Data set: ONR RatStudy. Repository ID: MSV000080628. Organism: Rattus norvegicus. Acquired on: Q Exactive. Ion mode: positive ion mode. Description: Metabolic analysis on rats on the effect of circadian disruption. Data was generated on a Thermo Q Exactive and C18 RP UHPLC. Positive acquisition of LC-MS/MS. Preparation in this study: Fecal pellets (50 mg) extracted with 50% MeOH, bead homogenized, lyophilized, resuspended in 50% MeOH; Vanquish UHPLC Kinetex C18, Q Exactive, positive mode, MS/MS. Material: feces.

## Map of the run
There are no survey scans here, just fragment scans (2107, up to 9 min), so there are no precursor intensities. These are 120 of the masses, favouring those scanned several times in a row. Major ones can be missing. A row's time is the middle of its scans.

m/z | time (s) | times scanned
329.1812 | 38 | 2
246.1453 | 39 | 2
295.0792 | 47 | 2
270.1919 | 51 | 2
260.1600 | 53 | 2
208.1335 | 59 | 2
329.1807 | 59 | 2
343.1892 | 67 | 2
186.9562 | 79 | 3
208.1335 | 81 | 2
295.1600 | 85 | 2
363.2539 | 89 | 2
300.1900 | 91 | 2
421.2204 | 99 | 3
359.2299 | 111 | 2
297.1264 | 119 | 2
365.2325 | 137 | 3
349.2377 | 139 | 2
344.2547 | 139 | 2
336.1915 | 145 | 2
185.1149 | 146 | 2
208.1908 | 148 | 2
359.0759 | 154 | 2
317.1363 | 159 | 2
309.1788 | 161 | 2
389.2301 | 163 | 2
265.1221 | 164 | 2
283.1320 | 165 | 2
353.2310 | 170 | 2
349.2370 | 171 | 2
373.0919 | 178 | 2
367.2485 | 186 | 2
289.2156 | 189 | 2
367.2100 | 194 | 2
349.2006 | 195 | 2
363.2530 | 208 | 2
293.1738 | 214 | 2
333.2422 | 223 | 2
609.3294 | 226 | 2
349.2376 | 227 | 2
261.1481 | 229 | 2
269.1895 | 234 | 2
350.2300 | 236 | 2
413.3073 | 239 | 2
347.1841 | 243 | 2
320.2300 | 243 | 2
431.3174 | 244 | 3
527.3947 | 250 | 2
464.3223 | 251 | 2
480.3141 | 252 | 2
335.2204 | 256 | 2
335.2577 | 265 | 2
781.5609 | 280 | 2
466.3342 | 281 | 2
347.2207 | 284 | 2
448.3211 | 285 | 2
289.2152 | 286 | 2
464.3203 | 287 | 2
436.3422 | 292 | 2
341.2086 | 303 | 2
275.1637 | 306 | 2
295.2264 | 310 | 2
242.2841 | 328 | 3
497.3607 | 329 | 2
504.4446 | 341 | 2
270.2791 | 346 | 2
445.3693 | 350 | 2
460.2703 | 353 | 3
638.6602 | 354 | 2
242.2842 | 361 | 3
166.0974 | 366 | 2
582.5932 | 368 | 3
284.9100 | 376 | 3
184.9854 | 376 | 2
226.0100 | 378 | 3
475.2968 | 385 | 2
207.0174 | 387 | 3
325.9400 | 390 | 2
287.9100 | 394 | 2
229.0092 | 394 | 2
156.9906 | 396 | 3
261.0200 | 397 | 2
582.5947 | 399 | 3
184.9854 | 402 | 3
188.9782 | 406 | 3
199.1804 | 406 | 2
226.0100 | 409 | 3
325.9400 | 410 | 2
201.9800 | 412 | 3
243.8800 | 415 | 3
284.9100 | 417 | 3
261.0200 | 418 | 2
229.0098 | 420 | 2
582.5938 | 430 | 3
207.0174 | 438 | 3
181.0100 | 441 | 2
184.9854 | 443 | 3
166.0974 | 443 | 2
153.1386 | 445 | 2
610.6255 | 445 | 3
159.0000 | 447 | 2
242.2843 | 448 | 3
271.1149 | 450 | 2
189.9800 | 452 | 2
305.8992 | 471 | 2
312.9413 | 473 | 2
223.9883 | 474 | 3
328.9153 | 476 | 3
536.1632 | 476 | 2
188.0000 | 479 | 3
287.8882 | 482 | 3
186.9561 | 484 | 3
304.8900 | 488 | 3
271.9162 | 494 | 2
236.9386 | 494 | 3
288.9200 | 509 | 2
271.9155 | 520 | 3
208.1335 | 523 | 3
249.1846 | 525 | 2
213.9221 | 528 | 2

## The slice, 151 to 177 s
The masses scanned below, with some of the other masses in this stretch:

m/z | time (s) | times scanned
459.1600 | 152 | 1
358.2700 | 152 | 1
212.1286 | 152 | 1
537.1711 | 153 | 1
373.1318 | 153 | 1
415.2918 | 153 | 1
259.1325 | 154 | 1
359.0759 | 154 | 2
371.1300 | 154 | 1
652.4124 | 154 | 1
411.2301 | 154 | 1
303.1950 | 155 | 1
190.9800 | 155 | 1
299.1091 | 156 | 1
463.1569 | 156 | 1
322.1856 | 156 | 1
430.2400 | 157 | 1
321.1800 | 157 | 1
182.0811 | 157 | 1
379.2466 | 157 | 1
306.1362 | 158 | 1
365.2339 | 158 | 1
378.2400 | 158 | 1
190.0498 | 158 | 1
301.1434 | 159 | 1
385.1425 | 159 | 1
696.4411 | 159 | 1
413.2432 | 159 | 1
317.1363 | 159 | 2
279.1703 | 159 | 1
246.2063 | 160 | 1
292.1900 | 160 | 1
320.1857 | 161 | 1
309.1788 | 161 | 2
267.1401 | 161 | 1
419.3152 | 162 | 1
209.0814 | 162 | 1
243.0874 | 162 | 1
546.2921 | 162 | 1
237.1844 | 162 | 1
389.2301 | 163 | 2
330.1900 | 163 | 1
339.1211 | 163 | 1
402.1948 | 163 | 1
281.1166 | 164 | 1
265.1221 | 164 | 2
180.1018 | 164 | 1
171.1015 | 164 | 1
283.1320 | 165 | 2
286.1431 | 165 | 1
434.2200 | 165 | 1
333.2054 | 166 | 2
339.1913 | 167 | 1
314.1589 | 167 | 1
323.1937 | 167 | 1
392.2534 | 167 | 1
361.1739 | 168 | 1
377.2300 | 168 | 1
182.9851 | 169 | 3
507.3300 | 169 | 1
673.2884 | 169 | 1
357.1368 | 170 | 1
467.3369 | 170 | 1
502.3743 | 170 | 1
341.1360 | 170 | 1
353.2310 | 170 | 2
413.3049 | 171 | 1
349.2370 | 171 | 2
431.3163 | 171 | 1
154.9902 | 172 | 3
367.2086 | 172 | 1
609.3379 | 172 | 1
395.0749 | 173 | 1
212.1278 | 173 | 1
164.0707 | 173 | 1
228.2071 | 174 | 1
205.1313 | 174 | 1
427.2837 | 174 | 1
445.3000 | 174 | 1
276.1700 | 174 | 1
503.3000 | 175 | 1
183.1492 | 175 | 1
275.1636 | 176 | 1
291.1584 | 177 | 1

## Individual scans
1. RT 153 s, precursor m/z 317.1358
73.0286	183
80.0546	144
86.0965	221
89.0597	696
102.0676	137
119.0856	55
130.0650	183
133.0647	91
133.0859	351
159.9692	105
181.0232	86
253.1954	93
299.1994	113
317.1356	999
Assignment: Fragments with one fitting formula: 130.0650 C9H8N+, 119.0856 C9H11+, 89.0597 C4H9O2+, 86.0965 C5H12N+, 73.0286 C3H5O2+. Commonly read as 130.0650 (indole methylene), 89.0597 (polyethylene glycol unit), 86.0965 (leucine or isoleucine immonium), though other structures fit.

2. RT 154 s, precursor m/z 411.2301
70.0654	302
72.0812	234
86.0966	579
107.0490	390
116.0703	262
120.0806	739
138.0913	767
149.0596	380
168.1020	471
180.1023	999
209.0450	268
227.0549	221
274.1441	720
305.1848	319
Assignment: Ranked ion formulas (unconfirmed): C21H35N2O4S+ 0.15. Fragments with one fitting formula: 120.0806 C8H10N+, 116.0703 C5H10NO2+, 86.0966 C5H12N+, 72.0812 C4H10N+, 70.0654 C4H8N+. Commonly read as 120.0806 (phenylalanine immonium), 86.0966 (leucine or isoleucine immonium), 70.0654 (proline immonium), though other structures fit.

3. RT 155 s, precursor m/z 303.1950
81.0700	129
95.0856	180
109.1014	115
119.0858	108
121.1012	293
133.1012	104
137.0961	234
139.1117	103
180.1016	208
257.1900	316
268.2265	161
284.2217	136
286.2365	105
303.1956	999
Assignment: Neutral losses: CH2O2 to 257.1900. Fragments with one fitting formula: 133.1012 C10H13+, 121.1012 C9H13+, 119.0858 C9H11+, 109.1014 C8H13+, 95.0856 C7H11+, 81.0700 C6H9+.

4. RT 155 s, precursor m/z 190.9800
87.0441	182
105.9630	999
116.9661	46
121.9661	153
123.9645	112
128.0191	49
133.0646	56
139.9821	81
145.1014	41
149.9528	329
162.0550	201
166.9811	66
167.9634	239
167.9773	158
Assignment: Reads as inorganic or metal-containing ion.

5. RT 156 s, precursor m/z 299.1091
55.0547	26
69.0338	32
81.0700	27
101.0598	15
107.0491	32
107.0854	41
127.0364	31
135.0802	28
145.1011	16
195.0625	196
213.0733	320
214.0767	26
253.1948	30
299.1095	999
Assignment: Tentatively 3R-[3R-(3R-Hydroxybutyryloxy)-butyryloxy)buteric acid, CC(O)CC(=O)OC(C)CC(=O)OC(C)CC(=O)O (C12H20O7, [M+Na]+).
Peaks: 299.1095: C12H20NaO7+ (precursor); 213.0733: C8H14NaO5+ (loss of C4H6O2); 195.0625: C8H12NaO4+ (loss of C4H8O3); 145.1011: C11H13+; 135.0802: C9H11O+; 127.0364: C4H8NaO3+ (loss of C8H12O4); 107.0854: C8H11+ (loss of C4H9NaO7); 107.0491: C7H7O+; 101.0598: C5H9O2+ (loss of C7H11NaO5); 81.0700: C6H9+; 69.0338: C4H5O+; 55.0547: C4H7+
Chance of each structure for C12H20O7 [M+Na]+: 3R-[3R-(3R-Hydroxybutyryloxy)-butyryloxy)buteric acid, CC(O)CC(=O)OC(C)CC(=O)OC(C)CC(=O)O 66%; not listed 34%

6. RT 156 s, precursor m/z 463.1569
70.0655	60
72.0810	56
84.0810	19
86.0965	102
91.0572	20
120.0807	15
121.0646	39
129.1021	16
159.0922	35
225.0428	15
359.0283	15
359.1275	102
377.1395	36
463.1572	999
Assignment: Fragments with one fitting formula: 120.0807 C8H10N+, 86.0965 C5H12N+, 84.0810 C5H10N+, 72.0810 C4H10N+, 70.0655 C4H8N+. Commonly read as 86.0965 (leucine or isoleucine immonium), 84.0810 (lysine or pipecolate immonium), 70.0655 (proline immonium), though other structures fit.

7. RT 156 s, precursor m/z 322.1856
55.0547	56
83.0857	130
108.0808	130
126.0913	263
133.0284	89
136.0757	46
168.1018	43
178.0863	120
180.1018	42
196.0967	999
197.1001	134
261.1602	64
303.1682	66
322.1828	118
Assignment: Ion formula probably C17H25N2O4+. What was isolated is the M+1 isotope of that ion.

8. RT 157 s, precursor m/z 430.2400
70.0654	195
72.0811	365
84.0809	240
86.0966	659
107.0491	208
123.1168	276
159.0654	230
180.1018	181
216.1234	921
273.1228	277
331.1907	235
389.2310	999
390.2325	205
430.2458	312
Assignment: Ion formula probably C21H36NO8+. A better scan would help confirm this.
Peaks: 430.2458: C21H36NO8+ (precursor); 331.1907: C20H27O4+; 216.1234: C10H18NO4+; 180.1018: C10H14NO2+; 159.0654: C7H11O4+; 123.1168: C9H15+; 107.0491: C7H7O+; 86.0966: C5H12N+; 84.0809: C5H10N+; 72.0811: C4H10N+; 70.0654: C4H8N+

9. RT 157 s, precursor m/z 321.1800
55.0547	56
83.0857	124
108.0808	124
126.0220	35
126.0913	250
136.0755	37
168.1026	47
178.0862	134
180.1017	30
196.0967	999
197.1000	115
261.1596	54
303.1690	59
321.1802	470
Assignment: Ion formula probably C17H25N2O4+.
Peaks: 321.1802: C17H25N2O4+ (precursor); 303.1690: C17H23N2O3+ (loss of H2O); 261.1596: C15H21N2O2+ (loss of C2H4O2); 196.0967: C10H14NO3+ (loss of C7H11NO); 178.0862: C10H12NO2+ (loss of C7H13NO2); 168.1026: C9H14NO2+ (loss of C8H11NO2); 126.0913: C7H12NO+ (loss of C10H13NO3); 108.0808: C7H10N+; 83.0857: C6H11+; 55.0547: C4H7+

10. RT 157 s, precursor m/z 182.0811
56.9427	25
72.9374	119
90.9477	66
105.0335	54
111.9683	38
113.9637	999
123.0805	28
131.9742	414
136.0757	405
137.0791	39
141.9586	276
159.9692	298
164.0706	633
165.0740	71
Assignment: Ion formula probably C9H12NO3+. Some main peaks are unassigned, so the spectrum may be mixed.

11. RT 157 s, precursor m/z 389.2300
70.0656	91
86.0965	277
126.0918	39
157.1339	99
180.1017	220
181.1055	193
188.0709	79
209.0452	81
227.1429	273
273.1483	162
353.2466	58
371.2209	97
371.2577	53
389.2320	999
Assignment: Neutral losses: H2O to 371.2209. Fragments with one fitting formula: 126.0918 C7H12NO+, 86.0965 C5H12N+, 70.0656 C4H8N+. Commonly read as 86.0965 (leucine or isoleucine immonium), 70.0656 (proline immonium), though other structures fit.

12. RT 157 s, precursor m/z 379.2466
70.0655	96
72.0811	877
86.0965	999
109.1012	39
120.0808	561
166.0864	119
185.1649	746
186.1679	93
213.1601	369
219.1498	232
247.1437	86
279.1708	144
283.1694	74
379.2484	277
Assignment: Fragments with one fitting formula: 120.0808 C8H10N+, 86.0965 C5H12N+, 72.0811 C4H10N+, 70.0655 C4H8N+. Commonly read as 120.0808 (phenylalanine immonium), 86.0965 (leucine or isoleucine immonium), though other structures fit.

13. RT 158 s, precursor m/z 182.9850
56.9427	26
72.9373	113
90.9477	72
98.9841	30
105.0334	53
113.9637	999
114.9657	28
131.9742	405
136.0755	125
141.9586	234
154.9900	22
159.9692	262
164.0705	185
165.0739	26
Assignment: Reads as inorganic or metal-containing ion.

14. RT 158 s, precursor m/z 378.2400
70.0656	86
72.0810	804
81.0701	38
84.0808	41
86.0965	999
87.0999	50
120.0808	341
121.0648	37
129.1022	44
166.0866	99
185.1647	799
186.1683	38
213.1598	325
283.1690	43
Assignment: C20H32N3O4+; most likely C20H31N3O4 as [M+H]+. No structure assigned. Class: Polypeptides.
Peaks: 283.1690: C19H23O2+; 213.1598: C11H21N2O2+ (loss of C9H11NO2); 185.1647: C10H21N2O+ (loss of C10H11NO3); 166.0866: C9H12NO2+; 129.1022: C6H13N2O+; 120.0808: C8H10N+; 86.0965: C5H12N+; 84.0808: C5H10N+; 72.0810: C4H10N+; 70.0656: C4H8N+
Chance of each structure for C20H31N3O4 [M+H]+: Val-Leu-Phe, CC(C)CC(NC(=O)C(N)C(C)C)C(=O)NC(Cc1ccccc1)C(=O)O 19%; Val-Ile-Phe, CCC(C)C(NC(=O)C(N)C(C)C)C(=O)NC(Cc1ccccc1)C(=O)O 8%; not listed 73%

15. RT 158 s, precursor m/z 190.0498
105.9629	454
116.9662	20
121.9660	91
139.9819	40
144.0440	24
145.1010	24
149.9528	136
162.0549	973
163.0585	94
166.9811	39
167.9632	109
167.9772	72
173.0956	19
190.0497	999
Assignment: Likely Kynurenic acid, O=C(O)c1cc(=O)c2ccccc2[nH]1 or a close isomer (C10H7NO3, [M+H]+). Class: Quinolines and derivatives.
Peaks: 190.0497: C10H8NO3+ (precursor); 162.0549: C9H8NO2+ (loss of CO)
Chance of each structure for C10H7NO3 [M+H]+: Kynurenic acid, O=C(O)c1cc(=O)c2ccccc2[nH]1 40%; not listed 60%

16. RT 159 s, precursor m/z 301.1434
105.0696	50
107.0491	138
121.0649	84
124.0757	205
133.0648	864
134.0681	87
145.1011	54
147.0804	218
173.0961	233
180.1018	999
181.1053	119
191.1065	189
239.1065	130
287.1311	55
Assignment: Ion formula probably C18H21O4+.
Peaks: 239.1065: C16H15O2+ (loss of C2H6O2); 191.1065: C12H15O2+ (loss of C6H6O2); 173.0961: C12H13O+ (loss of C6H8O3); 147.0804: C10H11O+ (loss of C8H10O3); 145.1011: C11H13+ (loss of C7H8O4); 133.0648: C9H9O+ (loss of C9H12O3); 121.0649: C8H9O+ (loss of C10H12O3); 107.0491: C7H7O+ (loss of C11H14O3); 105.0696: C8H9+ (loss of C10H12O4)

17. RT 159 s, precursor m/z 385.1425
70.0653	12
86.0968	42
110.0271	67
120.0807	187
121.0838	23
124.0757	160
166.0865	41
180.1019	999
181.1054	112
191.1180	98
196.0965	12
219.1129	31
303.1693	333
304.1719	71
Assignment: Ranked ion formulas (unconfirmed): C17H25N2O6S+ 0.33. Fragments with one fitting formula: 120.0807 C8H10N+. Commonly read as 120.0807 (phenylalanine immonium), though other structures fit.

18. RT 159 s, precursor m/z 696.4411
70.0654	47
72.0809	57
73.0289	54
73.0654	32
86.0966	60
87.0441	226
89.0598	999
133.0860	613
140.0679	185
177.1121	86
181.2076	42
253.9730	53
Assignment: Likely HO-PEG15-OH, OCCOCCOCCOCCOCCOCCOCCOCCOCCOCCOCCOCCOCCOCCOCCO (C30H62O16, [M+NH4]+). Class: Organooxygen compounds.
Peaks: 177.1121: C8H17O4+ from *CCOCCOCCOCCO; 133.0860: C6H13O3+ from *CCOCCOCCO; 89.0598: C4H9O2+ from *CCOCCO; 87.0441: C4H7O2+; 73.0289: C3H5O2+
Chance of each structure for C30H62O16 [M+NH4]+: HO-PEG15-OH, OCCOCCOCCOCCOCCOCCOCCOCCOCCOCCOCCOCCOCCOCCOCCO 87%; not listed 13%

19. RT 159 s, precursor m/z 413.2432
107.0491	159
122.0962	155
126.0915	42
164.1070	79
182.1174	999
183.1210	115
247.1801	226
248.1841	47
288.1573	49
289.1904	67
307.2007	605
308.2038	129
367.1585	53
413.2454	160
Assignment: Ion formula probably C24H33N2O4+.
Peaks: 413.2454: C24H33N2O4+ (precursor); 307.2007: C17H27N2O3+ (loss of C7H6O); 289.1904: C17H25N2O2+ (loss of C7H8O2); 288.1573: C17H22NO3+ (loss of C7H11NO); 247.1801: C15H23N2O+ (loss of C9H10O3); 182.1174: C10H16NO2+; 164.1070: C10H14NO+; 126.0915: C7H12NO+; 122.0962: C8H12N+; 107.0491: C7H7O+

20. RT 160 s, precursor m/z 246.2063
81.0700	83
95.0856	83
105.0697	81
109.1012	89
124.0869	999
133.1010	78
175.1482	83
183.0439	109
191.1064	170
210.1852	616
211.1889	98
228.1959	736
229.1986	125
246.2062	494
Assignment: C13H28NO3+; most likely C13H27NO3 as [M+H]+. No structure assigned.

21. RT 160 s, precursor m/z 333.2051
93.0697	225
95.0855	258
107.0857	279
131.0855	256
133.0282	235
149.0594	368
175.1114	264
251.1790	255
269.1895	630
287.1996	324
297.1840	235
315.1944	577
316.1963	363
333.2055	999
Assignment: Neutral losses: H2O to 315.1944, 2 H2O to 297.1840, CH2O2 to 287.1996, CH2O2 + H2O to 269.1895. Fragments with one fitting formula: 131.0855 C10H11+, 107.0857 C8H11+, 95.0855 C7H11+, 93.0697 C7H9+.

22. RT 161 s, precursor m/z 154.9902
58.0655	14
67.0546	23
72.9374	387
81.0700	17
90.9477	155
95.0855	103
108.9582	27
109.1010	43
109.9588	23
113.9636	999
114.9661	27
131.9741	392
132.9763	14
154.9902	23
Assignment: Reads as inorganic or metal-containing ion.

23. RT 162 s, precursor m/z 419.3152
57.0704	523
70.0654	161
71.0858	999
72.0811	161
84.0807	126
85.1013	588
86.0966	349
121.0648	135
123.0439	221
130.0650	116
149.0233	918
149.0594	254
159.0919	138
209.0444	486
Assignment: Fragments with one fitting formula: 130.0650 C9H8N+, 86.0966 C5H12N+, 85.1013 C6H13+, 84.0807 C5H10N+, 72.0811 C4H10N+, 71.0858 C5H11+, 70.0654 C4H8N+, 57.0704 C4H9+. Commonly read as 86.0966 (leucine or isoleucine immonium), 70.0654 (proline immonium), though other structures fit.

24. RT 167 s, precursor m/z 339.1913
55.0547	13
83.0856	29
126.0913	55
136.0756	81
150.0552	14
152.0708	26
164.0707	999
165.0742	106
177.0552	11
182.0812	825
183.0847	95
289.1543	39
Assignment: Ion formula probably C20H28NaO3+. This ion alone may not settle the call. Some main peaks are unassigned, so the spectrum may be mixed.

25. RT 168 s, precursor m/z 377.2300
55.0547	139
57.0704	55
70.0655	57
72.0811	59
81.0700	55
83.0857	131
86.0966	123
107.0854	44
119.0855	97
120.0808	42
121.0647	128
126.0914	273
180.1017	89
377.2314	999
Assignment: Fragments with one fitting formula: 120.0808 C8H10N+, 119.0855 C9H11+, 107.0854 C8H11+, 86.0966 C5H12N+, 83.0857 C6H11+, 81.0700 C6H9+, 72.0811 C4H10N+, 70.0655 C4H8N+, 57.0704 C4H9+, 55.0547 C4H7+. Commonly read as 120.0808 (phenylalanine immonium), 86.0966 (leucine or isoleucine immonium), 70.0655 (proline immonium), though other structures fit.

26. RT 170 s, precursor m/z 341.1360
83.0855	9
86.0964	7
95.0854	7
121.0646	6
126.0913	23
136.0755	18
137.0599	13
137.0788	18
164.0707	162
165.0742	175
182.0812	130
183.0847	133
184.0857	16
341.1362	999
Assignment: Ion formula probably C20H21O5+. A better scan would help confirm this.

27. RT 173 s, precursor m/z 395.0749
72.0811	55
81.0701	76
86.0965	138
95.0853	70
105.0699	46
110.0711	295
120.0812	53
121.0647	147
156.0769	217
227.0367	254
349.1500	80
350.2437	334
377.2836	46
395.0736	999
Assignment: Fragments with one fitting formula: 120.0812 C8H10N+, 105.0699 C8H9+, 95.0853 C7H11+, 86.0965 C5H12N+, 81.0701 C6H9+, 72.0811 C4H10N+. Commonly read as 120.0812 (phenylalanine immonium), 86.0965 (leucine or isoleucine immonium), though other structures fit.

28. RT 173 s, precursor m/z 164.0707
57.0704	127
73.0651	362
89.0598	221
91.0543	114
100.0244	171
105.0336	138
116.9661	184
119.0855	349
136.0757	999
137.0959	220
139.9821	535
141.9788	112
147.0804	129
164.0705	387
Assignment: Ion formula C9H10NO2+; adduct and structure open.

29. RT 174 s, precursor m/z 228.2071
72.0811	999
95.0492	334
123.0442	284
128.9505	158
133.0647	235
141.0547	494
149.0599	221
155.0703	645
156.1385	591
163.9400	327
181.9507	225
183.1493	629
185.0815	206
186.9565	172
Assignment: Ion formula probably C12H26N3O+. A better scan would help confirm this.
Peaks: 183.1493: C10H19N2O+ (loss of C2H7N); 156.1385: C9H18NO+ (loss of C3H8N2); 95.0492: C6H7O+; 72.0811: C4H10N+ (loss of C8H16N2O)

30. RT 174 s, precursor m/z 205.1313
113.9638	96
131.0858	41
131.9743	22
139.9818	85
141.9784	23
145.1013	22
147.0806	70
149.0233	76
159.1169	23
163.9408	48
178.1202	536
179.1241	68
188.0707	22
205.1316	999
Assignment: Ion formula C10H18N2NaO+; adduct and structure open. A better scan would help confirm this.
Peaks: 205.1316: C10H18N2NaO+ (precursor); 178.1202: C9H17NNaO+ (loss of HCN); 131.0858: C10H11+

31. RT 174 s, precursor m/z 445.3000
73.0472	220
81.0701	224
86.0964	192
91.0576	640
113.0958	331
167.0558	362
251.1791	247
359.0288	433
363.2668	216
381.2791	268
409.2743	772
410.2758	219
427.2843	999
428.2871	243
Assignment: Fragments with one fitting formula: 86.0964 C5H12N+, 81.0701 C6H9+. Commonly read as 86.0964 (leucine or isoleucine immonium), though other structures fit.

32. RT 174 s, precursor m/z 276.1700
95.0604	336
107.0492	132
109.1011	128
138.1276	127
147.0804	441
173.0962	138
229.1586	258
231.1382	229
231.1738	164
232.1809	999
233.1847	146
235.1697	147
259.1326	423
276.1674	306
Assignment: Ranked ion formulas (unconfirmed): C15H22N3O2+ 0.67. If right, neutral C15H21N3O2, [M+H]+. If C15H22N3O2+: fragment formulas: 232.1809 C14H22N3+, 173.0962 C12H13O+, 147.0804 C10H11O+, 138.1276 C9H16N+, 109.1011 C8H13+, 107.0492 C7H7O+, 95.0604 C5H7N2+. Neutral losses: CO2 to 232.1809.

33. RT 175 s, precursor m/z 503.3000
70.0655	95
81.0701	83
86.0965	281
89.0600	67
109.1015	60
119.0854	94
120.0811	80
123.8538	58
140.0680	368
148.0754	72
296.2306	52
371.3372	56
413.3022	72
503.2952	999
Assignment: Fragments with one fitting formula: 120.0811 C8H10N+, 119.0854 C9H11+, 109.1015 C8H13+, 89.0600 C4H9O2+, 86.0965 C5H12N+, 81.0701 C6H9+, 70.0655 C4H8N+. Commonly read as 120.0811 (phenylalanine immonium), 89.0600 (polyethylene glycol unit), 86.0965 (leucine or isoleucine immonium), though other structures fit.

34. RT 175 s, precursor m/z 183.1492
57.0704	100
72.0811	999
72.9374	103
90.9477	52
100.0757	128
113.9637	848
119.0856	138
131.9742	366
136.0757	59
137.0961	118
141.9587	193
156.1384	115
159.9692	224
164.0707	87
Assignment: C10H19N2O+; most likely C10H18N2O as [M+H]+. No structure assigned. Some main peaks are unassigned, so the spectrum may be mixed.

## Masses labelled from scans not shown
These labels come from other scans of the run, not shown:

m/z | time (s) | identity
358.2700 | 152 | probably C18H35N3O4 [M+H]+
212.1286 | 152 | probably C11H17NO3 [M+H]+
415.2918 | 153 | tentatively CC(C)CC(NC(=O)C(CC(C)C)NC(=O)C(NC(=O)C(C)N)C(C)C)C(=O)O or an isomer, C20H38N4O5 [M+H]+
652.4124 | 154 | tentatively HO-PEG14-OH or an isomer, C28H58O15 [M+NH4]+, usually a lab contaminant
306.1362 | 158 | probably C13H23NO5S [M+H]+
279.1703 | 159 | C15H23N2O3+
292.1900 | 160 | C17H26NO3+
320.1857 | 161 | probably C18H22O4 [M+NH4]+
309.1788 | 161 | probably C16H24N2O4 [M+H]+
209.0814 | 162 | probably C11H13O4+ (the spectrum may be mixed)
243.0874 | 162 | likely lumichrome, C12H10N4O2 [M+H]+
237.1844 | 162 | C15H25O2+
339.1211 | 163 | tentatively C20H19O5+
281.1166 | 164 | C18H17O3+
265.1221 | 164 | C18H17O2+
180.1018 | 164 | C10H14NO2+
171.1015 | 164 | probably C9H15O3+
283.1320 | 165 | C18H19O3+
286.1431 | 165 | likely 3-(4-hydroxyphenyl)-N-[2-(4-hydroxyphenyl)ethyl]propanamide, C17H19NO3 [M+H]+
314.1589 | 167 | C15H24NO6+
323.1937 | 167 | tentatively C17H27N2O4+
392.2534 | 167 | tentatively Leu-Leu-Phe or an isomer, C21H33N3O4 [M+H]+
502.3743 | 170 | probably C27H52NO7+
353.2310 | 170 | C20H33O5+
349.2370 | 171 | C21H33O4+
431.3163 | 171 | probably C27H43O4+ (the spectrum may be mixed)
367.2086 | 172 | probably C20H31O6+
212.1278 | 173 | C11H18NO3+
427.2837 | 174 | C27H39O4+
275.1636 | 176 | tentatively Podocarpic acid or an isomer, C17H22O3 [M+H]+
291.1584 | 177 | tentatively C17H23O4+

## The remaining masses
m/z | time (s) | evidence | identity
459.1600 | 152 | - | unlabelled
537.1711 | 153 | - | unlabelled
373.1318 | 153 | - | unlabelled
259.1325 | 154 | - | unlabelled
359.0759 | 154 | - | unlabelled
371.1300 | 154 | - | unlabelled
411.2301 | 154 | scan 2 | unlabelled
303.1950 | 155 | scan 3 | unlabelled
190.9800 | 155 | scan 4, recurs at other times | probably an inorganic or metal-containing ion (perhaps background, or a peak's tail)
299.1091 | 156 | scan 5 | tentatively 3R-[3R-(3R-Hydroxybutyryloxy)-butyryloxy)buteric acid, C12H20O7 [M+Na]+
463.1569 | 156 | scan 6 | unlabelled
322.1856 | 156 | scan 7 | perhaps an isotope peak of C17H25N2O4+
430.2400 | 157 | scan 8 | tentatively C21H36NO8+
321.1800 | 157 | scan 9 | tentatively C17H25N2O4+
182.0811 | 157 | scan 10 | tentatively C9H12NO3+ (the spectrum may be mixed)
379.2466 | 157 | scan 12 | unlabelled
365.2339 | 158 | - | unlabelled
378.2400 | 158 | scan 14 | probably C20H31N3O4 [M+H]+
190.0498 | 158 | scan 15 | likely Kynurenic acid or an isomer, C10H7NO3 [M+H]+
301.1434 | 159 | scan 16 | tentatively C18H21O4+
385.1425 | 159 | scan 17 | unlabelled
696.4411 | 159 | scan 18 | likely HO-PEG15-OH, C30H62O16 [M+NH4]+, usually a lab contaminant
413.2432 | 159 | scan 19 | tentatively C24H33N2O4+
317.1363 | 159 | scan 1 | unlabelled
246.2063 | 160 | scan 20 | probably C13H27NO3 [M+H]+
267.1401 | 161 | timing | probably [M+H-2H2O]+ of the molecule that gives 320.1857 (C18H22O4)
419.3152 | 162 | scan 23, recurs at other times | unlabelled (perhaps background, or a peak's tail)
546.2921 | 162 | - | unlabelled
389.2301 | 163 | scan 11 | unlabelled
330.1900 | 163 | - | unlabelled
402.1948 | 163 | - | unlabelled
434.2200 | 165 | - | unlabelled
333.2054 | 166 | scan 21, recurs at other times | unlabelled (perhaps background, or a peak's tail)
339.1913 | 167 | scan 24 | tentatively C20H28NaO3+ (the spectrum may be mixed)
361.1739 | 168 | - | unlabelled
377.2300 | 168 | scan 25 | unlabelled
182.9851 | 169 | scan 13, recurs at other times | probably an inorganic or metal-containing ion (perhaps background, or a peak's tail)
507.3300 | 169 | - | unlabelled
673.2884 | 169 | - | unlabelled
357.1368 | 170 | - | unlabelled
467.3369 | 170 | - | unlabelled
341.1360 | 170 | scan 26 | tentatively C20H21O5+
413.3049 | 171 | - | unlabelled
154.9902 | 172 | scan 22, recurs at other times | probably an inorganic or metal-containing ion (perhaps background, or a peak's tail)
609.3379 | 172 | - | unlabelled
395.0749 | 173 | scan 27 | unlabelled
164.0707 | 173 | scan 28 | probably C9H10NO2+
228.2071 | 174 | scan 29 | tentatively C12H26N3O+
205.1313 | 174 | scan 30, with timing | probably [M+Na]+ of the molecule that gives 183.1492 (C10H18N2O)
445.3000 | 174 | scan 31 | unlabelled
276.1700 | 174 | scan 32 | unlabelled
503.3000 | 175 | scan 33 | unlabelled
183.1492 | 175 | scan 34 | probably C10H18N2O [M+H]+ (the spectrum may be mixed)

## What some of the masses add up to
- At 161 s, 2 masses probably come from one molecule, C18H22O4: 320.1857 [M+NH4]+ and 267.1401 [M+H-2H2O]+.
- At 175 s, 2 masses probably come from one molecule, C10H18N2O: 183.1492 [M+H]+ and 205.1313 [M+Na]+.